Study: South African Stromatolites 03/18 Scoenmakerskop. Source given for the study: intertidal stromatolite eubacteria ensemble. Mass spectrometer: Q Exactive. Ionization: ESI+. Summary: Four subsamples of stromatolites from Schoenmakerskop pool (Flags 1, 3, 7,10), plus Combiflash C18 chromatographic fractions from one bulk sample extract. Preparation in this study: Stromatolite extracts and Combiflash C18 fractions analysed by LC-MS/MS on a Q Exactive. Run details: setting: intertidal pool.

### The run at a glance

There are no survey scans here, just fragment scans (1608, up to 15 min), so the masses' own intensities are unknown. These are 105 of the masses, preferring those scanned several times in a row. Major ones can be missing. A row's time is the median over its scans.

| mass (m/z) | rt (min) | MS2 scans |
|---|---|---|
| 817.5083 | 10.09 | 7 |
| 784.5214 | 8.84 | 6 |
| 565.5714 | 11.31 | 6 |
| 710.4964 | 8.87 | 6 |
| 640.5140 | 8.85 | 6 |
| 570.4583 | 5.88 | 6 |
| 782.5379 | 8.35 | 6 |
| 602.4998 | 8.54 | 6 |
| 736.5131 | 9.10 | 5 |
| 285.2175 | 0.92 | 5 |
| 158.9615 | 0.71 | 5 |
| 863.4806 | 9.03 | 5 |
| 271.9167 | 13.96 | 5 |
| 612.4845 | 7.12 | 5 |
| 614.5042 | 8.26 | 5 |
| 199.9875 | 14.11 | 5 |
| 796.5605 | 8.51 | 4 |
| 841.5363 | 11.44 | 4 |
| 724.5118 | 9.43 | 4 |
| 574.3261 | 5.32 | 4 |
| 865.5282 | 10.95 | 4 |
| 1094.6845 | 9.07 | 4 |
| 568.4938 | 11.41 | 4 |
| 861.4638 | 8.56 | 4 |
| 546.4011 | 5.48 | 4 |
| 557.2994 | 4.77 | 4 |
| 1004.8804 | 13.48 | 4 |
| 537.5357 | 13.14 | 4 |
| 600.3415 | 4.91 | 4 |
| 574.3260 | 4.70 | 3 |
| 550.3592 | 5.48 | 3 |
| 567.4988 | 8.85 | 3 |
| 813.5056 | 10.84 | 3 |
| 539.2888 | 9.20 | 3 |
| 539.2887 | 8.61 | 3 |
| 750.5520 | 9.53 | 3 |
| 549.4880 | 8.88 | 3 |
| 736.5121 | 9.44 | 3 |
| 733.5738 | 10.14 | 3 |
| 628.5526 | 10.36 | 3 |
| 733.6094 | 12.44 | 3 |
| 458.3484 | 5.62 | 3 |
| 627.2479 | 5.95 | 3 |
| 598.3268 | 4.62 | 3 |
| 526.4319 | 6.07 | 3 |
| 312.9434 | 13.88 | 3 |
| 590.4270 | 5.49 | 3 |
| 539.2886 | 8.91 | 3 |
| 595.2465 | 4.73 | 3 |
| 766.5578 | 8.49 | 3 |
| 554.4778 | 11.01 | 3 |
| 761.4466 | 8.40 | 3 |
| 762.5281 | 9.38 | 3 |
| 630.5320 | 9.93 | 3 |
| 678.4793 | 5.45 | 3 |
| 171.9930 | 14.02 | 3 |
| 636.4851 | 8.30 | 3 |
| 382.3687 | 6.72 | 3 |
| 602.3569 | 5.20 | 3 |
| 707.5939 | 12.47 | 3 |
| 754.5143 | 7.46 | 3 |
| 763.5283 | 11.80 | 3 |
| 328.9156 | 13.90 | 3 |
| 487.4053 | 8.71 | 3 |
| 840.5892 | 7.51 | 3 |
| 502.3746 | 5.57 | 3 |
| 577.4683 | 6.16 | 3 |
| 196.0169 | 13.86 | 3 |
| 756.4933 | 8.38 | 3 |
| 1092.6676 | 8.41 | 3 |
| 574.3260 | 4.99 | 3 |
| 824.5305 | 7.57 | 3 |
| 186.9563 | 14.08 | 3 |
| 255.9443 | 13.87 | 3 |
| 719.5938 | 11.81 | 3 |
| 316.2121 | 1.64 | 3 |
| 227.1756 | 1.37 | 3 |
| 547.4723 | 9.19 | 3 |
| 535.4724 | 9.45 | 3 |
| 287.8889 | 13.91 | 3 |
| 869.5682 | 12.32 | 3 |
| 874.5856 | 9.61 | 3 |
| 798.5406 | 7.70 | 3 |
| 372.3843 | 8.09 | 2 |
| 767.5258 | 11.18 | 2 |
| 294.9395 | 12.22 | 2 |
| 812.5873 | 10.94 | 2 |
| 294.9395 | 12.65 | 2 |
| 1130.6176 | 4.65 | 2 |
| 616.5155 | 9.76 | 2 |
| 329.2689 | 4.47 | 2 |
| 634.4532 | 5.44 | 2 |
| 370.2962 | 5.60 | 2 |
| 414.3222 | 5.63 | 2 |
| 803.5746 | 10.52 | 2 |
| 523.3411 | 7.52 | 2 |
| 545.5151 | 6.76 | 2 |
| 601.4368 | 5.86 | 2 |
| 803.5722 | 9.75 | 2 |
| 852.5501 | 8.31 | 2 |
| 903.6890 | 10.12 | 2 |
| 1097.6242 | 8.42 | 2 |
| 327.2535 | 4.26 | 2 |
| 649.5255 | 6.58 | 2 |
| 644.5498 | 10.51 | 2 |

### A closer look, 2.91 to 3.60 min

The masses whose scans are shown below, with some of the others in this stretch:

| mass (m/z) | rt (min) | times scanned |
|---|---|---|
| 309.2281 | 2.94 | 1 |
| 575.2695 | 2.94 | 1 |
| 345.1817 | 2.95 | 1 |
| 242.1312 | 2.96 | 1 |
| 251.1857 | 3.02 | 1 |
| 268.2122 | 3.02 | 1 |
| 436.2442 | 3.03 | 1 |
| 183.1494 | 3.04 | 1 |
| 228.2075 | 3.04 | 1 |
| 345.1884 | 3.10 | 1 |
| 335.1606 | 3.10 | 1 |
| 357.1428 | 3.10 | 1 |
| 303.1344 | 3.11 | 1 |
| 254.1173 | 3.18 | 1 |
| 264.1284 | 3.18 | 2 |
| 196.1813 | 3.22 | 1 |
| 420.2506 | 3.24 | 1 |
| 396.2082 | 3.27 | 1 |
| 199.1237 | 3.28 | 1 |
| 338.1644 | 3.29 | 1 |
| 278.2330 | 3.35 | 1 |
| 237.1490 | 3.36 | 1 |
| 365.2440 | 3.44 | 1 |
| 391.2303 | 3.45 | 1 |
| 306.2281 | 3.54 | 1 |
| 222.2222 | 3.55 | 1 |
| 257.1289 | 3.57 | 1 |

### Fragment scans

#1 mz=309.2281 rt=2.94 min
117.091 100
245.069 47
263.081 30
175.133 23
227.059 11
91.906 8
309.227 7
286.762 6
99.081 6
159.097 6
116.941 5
Ion C15H33O6+, likely [M+H]+ of C15H32O6; structure open. Likely class: Organooxygen compounds.
Peaks: 309.227 = precursor | 175.133 = C9H19O3+ | 117.091 = C6H13O2+ | 99.081 = C6H11O+
Candidates for C15H32O6 [M+H]+, with the chance of each: PPG (5), CC(O)COC(C)COC(C)COC(C)COC(C)CO: 0.19 | OCCCOCCCOCCCOCCCOCCCO: 0.17 | CC(O)COCC(C)OC(C)COCC(C)OC(C)CO: 0.06 | not listed: 0.58

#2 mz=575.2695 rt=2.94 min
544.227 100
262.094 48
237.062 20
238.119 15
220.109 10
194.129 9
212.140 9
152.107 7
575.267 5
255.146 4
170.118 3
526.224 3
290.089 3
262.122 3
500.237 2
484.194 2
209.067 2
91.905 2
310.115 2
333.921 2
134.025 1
Mass differences fit CH5N to 544.227. By mass alone: 152.107 C9H14NO+. No formula scored well. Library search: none.

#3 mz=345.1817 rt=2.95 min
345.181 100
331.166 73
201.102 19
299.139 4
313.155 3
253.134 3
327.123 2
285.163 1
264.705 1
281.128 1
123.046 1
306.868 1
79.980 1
Ion C19H25N2O4+, likely [M+H]+ of C19H24N2O4; structure open.
Peaks: 345.181 = precursor | 331.166 = C18H23N2O4+ (CH2 lost) | 313.155 = C18H21N2O3+ (CH4O lost) | 299.139 = C17H19N2O3+ (C2H6O lost) | 201.102 = C12H13N2O+

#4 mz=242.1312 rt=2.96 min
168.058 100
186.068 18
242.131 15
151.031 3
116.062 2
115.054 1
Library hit: threo-Dihydrobupropion; C13H20ClNO; [M+H]+; CC(NC(C)(C)C)C(O)c1cccc(Cl)c1.
Peaks: 242.131 = precursor | 186.068 = C9H13ClNO+ (*NC(C)C(O)c1cccc(Cl)c1) | 168.058 = C9H11ClN+ (C4H10O lost) | 115.054 = C9H7+

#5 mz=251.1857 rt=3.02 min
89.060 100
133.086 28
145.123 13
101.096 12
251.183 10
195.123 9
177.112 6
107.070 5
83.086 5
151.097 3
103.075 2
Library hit: Tetraethyleneglycol monobutyl ether; C12H26O5; [M+H]+; CCCCOCCOCCOCCOCCO.
Peaks: 251.183 = precursor | 195.123 = C8H19O5+ (*OCCOCCOCCOCCO) | 177.112 = C8H17O4+ (*CCOCCOCCOCCO) | 151.097 = C6H15O4+ (*OCCOCCOCCO) | 145.123 = C8H17O2+ (*CCOCCOCCCC) | 133.086 = C6H13O3+ (*CCOCCOCCO) | 107.070 = C4H11O3+ (*OCCOCCO) | 103.075 = C5H11O2+ | 101.096 = C6H13O+ (*CCOCCCC) | 89.060 = C4H9O2+ (*CCOCCO) | 83.086 = C6H11+

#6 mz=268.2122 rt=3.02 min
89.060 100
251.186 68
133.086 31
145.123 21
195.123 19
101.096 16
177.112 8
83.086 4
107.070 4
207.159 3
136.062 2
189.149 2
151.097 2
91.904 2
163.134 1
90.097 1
Elutes with scan 5, and the two masses fit one molecule, C12H26O5, as [M+H]+ there and [M+NH4]+ here. [M+NH4]+ of C12H26O5: Tetraethyleneglycol monobutyl ether, CCCCOCCOCCOCCOCCO.
Peaks: 251.186 = C12H27O5+ (NH3 lost) | 195.123 = C8H19O5+ (*OCCOCCOCCOCCO) | 145.123 = C8H17O2+ (*CCOCCOCCCC) | 133.086 = C6H13O3+ (*CCOCCOCCO) | 107.070 = C4H11O3+ (*OCCOCCO) | 101.096 = C6H13O+ (*CCOCCCC) | 89.060 = C4H9O2+ (*CCOCCO) | 83.086 = C6H11+
Candidates for C12H26O5 [M+NH4]+, with the chance of each: Tetraethyleneglycol monobutyl ether, CCCCOCCOCCOCCOCCO: 0.92 | not listed: 0.08

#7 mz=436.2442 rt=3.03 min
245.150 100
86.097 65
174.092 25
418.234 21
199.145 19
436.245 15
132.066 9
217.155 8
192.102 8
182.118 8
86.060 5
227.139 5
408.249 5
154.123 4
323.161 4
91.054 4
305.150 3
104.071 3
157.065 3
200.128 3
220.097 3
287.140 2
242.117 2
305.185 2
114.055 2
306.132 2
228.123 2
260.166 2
Ion C22H34N3O6+, likely [M+H]+ of C22H33N3O6; structure open.
Peaks: 436.245 = precursor | 418.234 = C22H32N3O5+ (H2O lost) | 408.249 = C21H34N3O5+ (CO lost) | 245.150 = C11H21N2O4+ | 227.139 = C11H19N2O3+ | 217.155 = C10H21N2O3+ | 199.145 = C10H19N2O2+ | 192.102 = C11H14NO2+ | 182.118 = C10H16NO2+ | 174.092 = C11H12NO+ | 154.123 = C9H16NO+ | 132.066 = C5H10NO3+ | 86.097 = C5H12N+ | 86.060 = C4H8NO+

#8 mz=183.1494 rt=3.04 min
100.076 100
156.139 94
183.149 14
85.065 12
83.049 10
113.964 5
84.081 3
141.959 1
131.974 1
The ion is C10H19N2O+.
Peaks: 183.149 = precursor | 156.139 = C9H18NO+ (HCN lost) | 100.076 = C5H10NO+ (C5H9N lost) | 85.065 = C5H9O+ (C5H10N2 lost) | 83.049 = C5H7O+

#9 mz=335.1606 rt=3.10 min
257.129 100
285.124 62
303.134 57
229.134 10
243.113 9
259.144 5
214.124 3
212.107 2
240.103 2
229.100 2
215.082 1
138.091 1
Ion C17H23N2O5+, likely [M+H]+ of C17H22N2O5; structure open.
Peaks: 303.134 = C16H19N2O4+ (CH4O lost) | 285.124 = C16H17N2O3+ | 259.144 = C15H19N2O2+ (C2H4O3 lost) | 257.129 = C15H17N2O2+ (C2H6O3 lost) | 243.113 = C14H15N2O2+ (C3H8O3 lost) | 229.134 = C14H17N2O+

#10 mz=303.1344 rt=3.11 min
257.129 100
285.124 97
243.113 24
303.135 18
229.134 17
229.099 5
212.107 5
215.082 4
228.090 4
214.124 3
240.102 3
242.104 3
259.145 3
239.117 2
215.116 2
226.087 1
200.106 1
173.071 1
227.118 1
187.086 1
The ion is C16H19N2O4+.
Peaks: 303.135 = precursor | 285.124 = C16H17N2O3+ (H2O lost) | 257.129 = C15H17N2O2+ (CH2O2 lost) | 243.113 = C14H15N2O2+ (C2H4O2 lost) | 229.134 = C14H17N2O+ (C2H2O3 lost) | 215.082 = C12H11N2O2+ (C4H8O2 lost) | 212.107 = C14H14NO+ (C2H5NO3 lost)

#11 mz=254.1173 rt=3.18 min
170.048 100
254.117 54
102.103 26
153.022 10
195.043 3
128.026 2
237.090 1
[M+H]+, C11H16ClN5, CC(C)N=C(N)N=C(N)Nc1ccc(Cl)cc1, Proguanil [level 2] A positional isomer or stereoisomer could give the same spectrum. Compound class: Organonitrogen compounds.
Peaks: 254.117 = precursor | 237.090 = C11H14ClN4+ (NH3 lost) | 195.043 = C8H8ClN4+ (C3H9N lost) | 170.048 = C7H9ClN3+ (*N=C(N)Nc1ccc(Cl)cc1) | 153.022 = C7H6ClN2+ | 128.026 = C6H7ClN+ (*Nc1ccc(Cl)cc1) | 102.103 = C4H12N3+

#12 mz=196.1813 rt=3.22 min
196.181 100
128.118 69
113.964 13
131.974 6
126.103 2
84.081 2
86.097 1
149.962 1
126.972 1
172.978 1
Best ion formula, uncertain: C11H22N3+.
Peaks: 196.181 = precursor | 128.118 = C6H14N3+ (C5H8 lost)
Candidates for C11H21N3 [M+H]+, with the chance of each: Pterogynidine, CC(C)=CCNC(=N)NCC=C(C)C: 0.13 | pterogynine, CC(C)=CCN(CC=C(C)C)C(=N)N: 0.04 | not listed: 0.83

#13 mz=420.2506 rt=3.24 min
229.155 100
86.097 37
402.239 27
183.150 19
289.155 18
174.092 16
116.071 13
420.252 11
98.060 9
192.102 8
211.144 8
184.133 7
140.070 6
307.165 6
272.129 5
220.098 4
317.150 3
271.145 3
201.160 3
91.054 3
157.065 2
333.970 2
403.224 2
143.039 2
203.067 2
Ion C22H34N3O5+, likely [M+H]+ of C22H33N3O5; structure open.
Peaks: 420.252 = precursor | 402.239 = C22H32N3O4+ (H2O lost) | 307.165 = C16H23N2O4+ | 289.155 = C16H21N2O3+ | 272.129 = C16H18NO3+ | 229.155 = C11H21N2O3+ | 211.144 = C11H19N2O2+ | 192.102 = C11H14NO2+ | 184.133 = C10H18NO2+ | 183.150 = C10H19N2O+ | 174.092 = C11H12NO+ | 116.071 = C5H10NO2+ | 98.060 = C5H8NO+ | 86.097 = C5H12N+

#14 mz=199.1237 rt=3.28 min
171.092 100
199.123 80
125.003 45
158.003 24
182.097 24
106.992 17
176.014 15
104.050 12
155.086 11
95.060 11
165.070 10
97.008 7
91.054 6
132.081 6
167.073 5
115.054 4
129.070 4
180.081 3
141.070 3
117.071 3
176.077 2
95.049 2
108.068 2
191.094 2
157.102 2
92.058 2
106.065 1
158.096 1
The ion is C13H15N2+.
Peaks: 199.123 = precursor | 182.097 = C13H12N+ (NH3 lost) | 171.092 = C11H11N2+ (C2H4 lost) | 155.086 = C12H11+ (CH4N2 lost) | 132.081 = C9H10N+ (C4H5N lost) | 129.070 = C10H9+ (C3H6N2 lost) | 115.054 = C9H7+ (C4H8N2 lost) | 104.050 = C7H6N+ (C6H9N lost) | 95.060 = C5H7N2+ | 91.054 = C7H7+

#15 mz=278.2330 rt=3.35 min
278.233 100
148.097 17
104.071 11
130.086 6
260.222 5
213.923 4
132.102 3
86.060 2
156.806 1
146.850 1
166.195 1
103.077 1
Ion C14H32NO4+, likely [M+H]+ of C14H31NO4; structure open.
Peaks: 278.233 = precursor | 260.222 = C14H30NO3+ (H2O lost) | 148.097 = C6H14NO3+ | 132.102 = C6H14NO2+ | 130.086 = C6H12NO2+ | 104.071 = C4H10NO2+ | 86.060 = C4H8NO+
Candidates for C14H31NO4 [M+H]+, with the chance of each: 3-[(2-hydroxy-3-octoxypropyl)amino]propane-1,2-diol, CCCCCCCCOCC(O)CNCC(O)CO: 0.06 | 2-[(2-hydroxy-3-octoxypropyl)amino]propane-1,3-diol, CCCCCCCCOCC(O)CNC(CO)CO: 0.05 | not listed: 0.89

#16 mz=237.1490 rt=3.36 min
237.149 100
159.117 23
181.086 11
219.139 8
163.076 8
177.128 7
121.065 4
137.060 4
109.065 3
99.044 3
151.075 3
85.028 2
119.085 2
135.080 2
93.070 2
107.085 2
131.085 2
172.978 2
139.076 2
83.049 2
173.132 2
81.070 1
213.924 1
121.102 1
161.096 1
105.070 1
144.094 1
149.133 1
The ion is C14H21O3+.
Peaks: 237.149 = precursor | 219.139 = C14H19O2+ (H2O lost) | 181.086 = C10H13O3+ (C4H8 lost) | 177.128 = C12H17O+ (C2H4O2 lost) | 173.132 = C13H17+ (CH2O2 + H2O lost) | 163.076 = C10H11O2+ (C4H10O lost) | 161.096 = C11H13O+ (C3H8O2 lost) | 159.117 = C12H15+ (C2H6O3 lost) | 151.075 = C9H11O2+ (C5H10O lost) | 149.133 = C11H17+ (C3H4O3 lost) | 139.076 = C8H11O2+ (C6H10O lost) | 137.060 = C8H9O2+ | 135.080 = C9H11O+ | 131.085 = C10H11+ | 121.102 = C9H13+ | 121.065 = C8H9O+ | 119.085 = C9H11+ | 109.065 = C7H9O+ | 107.085 = C8H11+ | 105.070 = C8H9+ | 99.044 = C5H7O2+ | 93.070 = C7H9+ | 85.028 = C4H5O2+ | 83.049 = C5H7O+ | 81.070 = C6H9+

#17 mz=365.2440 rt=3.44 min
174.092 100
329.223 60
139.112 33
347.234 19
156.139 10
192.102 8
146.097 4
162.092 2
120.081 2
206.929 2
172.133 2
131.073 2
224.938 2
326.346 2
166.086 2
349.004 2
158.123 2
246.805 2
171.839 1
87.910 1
Ion C20H33N2O4+, likely [M+H]+ of C20H32N2O4; structure open.
Peaks: 347.234 = C20H31N2O3+ (H2O lost) | 329.223 = C20H29N2O2+ (2 H2O lost) | 192.102 = C11H14NO2+ | 174.092 = C11H12NO+ | 156.139 = C9H18NO+ | 139.112 = C9H15O+

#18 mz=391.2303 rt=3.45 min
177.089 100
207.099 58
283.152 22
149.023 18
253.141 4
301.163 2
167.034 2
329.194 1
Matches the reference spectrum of Hexa(methoxymethyl)melamine. Formula C15H30N6O6, ion [M+H]+, structure COCN(COC)c1nc(N(COC)COC)nc(N(COC)COC)n1.
Peaks: 329.194 = C13H25N6O4+ (C2H6O2 lost) | 301.163 = C11H21N6O4+ (C4H10O2 lost) | 207.099 = C8H11N6O+ | 177.089 = C7H9N6+

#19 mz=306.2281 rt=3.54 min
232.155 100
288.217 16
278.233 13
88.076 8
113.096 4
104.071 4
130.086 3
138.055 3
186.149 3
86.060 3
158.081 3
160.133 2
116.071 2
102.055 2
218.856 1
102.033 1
Ion C15H32NO5+, likely [M+H]+ of C15H31NO5; structure open. Likely class: Organooxygen compounds.
Peaks: 288.217 = C15H30NO4+ (H2O lost) | 278.233 = C14H32NO4+ (CO lost) | 232.155 = C11H22NO4+ (C4H10O lost) | 88.076 = C4H10NO+
Candidates for C15H31NO5 [M+H]+, with the chance of each: CCCCOCC(O)CN(C=O)CC(O)COCCCC (in silico): 0.16 | not listed: 0.84

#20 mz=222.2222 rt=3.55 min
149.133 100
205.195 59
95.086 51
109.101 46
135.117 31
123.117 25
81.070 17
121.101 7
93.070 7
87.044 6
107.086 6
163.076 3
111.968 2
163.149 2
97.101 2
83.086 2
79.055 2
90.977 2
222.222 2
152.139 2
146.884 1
The ion is C15H28N+.
Peaks: 222.222 = precursor | 205.195 = C15H25+ (NH3 lost) | 149.133 = C11H17+ (C4H11N lost) | 135.117 = C10H15+ (C5H13N lost) | 123.117 = C9H15+ (C6H13N lost) | 121.101 = C9H13+ | 109.101 = C8H13+ | 107.086 = C8H11+ | 95.086 = C7H11+ | 93.070 = C7H9+ | 81.070 = C6H9+

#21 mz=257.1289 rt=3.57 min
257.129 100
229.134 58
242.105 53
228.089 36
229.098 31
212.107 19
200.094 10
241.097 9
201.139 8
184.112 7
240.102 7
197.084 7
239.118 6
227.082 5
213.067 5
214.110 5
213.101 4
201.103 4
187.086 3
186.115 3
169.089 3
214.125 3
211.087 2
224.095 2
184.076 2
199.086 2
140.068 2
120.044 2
The ion is C15H17N2O2+.
Peaks: 257.129 = precursor | 242.105 = C14H14N2O2+• | 241.097 = C14H13N2O2+ (CH4 lost) | 240.102 = C15H14NO2+ (NH3 lost) | 239.118 = C15H15N2O+ (H2O lost) | 229.134 = C14H17N2O+ (CO lost) | 229.098 = C13H13N2O2+ (C2H4 lost) | 228.089 = C13H12N2O2+• | 227.082 = C13H11N2O2+ (C2H6 lost) | 213.067 = C12H9N2O2+ (C3H8 lost) | 212.107 = C14H14NO+ (CH3NO lost) | 201.139 = C13H17N2+ (C2O2 lost) | 201.103 = C12H13N2O+ (C3H4O lost) | 200.094 = C12H12N2O+• | 197.084 = C13H11NO+• | 184.112 = C13H14N+ (C2H3NO2 lost)

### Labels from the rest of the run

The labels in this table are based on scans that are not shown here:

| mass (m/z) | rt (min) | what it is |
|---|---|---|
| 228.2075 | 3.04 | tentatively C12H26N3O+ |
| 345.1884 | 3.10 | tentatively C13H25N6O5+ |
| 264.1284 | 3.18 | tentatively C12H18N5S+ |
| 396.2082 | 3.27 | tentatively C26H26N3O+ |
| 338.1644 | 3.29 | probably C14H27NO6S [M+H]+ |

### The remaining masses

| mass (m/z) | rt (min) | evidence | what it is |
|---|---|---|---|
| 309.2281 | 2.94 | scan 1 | probably C15H32O6 [M+H]+ |
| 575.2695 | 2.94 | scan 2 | no label |
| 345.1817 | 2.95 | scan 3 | probably C19H24N2O4 [M+H]+ |
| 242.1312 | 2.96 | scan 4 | putatively threo-Dihydrobupropion, C13H20ClNO [M+H]+ |
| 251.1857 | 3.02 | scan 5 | putatively Tetraethyleneglycol monobutyl ether, C12H26O5 [M+H]+, usually a lab contaminant |
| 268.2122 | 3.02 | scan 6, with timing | probably [M+NH4]+ of the molecule that gives 251.1857 (putatively Tetraethyleneglycol monobutyl ether), usually a lab contaminant |
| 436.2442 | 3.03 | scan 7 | probably C22H33N3O6 [M+H]+ |
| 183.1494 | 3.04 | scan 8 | C10H19N2O+ |
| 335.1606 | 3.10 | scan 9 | probably C17H22N2O5 [M+H]+ |
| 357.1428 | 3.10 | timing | probably [M+Na]+ of the molecule that gives 335.1606 (C17H22N2O5) |
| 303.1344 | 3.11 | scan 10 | C16H19N2O4+ |
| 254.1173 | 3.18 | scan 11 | putatively Proguanil, C11H16ClN5 [M+H]+ |
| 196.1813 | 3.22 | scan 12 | tentatively C11H22N3+ |
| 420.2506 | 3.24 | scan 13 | probably C22H33N3O5 [M+H]+ |
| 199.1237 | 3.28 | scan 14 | C13H15N2+ |
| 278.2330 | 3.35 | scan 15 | probably C14H31NO4 [M+H]+ |
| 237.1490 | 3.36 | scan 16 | C14H21O3+ |
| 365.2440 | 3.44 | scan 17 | probably C20H32N2O4 [M+H]+ |
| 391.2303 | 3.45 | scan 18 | putatively Hexa(methoxymethyl)melamine, C15H30N6O6 [M+H]+, usually a lab contaminant |
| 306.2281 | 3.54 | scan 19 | probably C15H31NO5 [M+H]+ |
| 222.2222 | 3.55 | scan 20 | C15H28N+ |
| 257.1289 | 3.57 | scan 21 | C15H17N2O2+ |

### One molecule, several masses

- At 3.02 min, 2 masses probably come from one molecule, putatively Tetraethyleneglycol monobutyl ether (C12H26O5), usually a lab contaminant: 251.1857 [M+H]+ and 268.2122 [M+NH4]+.
- At 3.10 min, 2 masses probably come from one molecule, C17H22N2O5: 335.1606 [M+H]+ and 357.1428 [M+Na]+.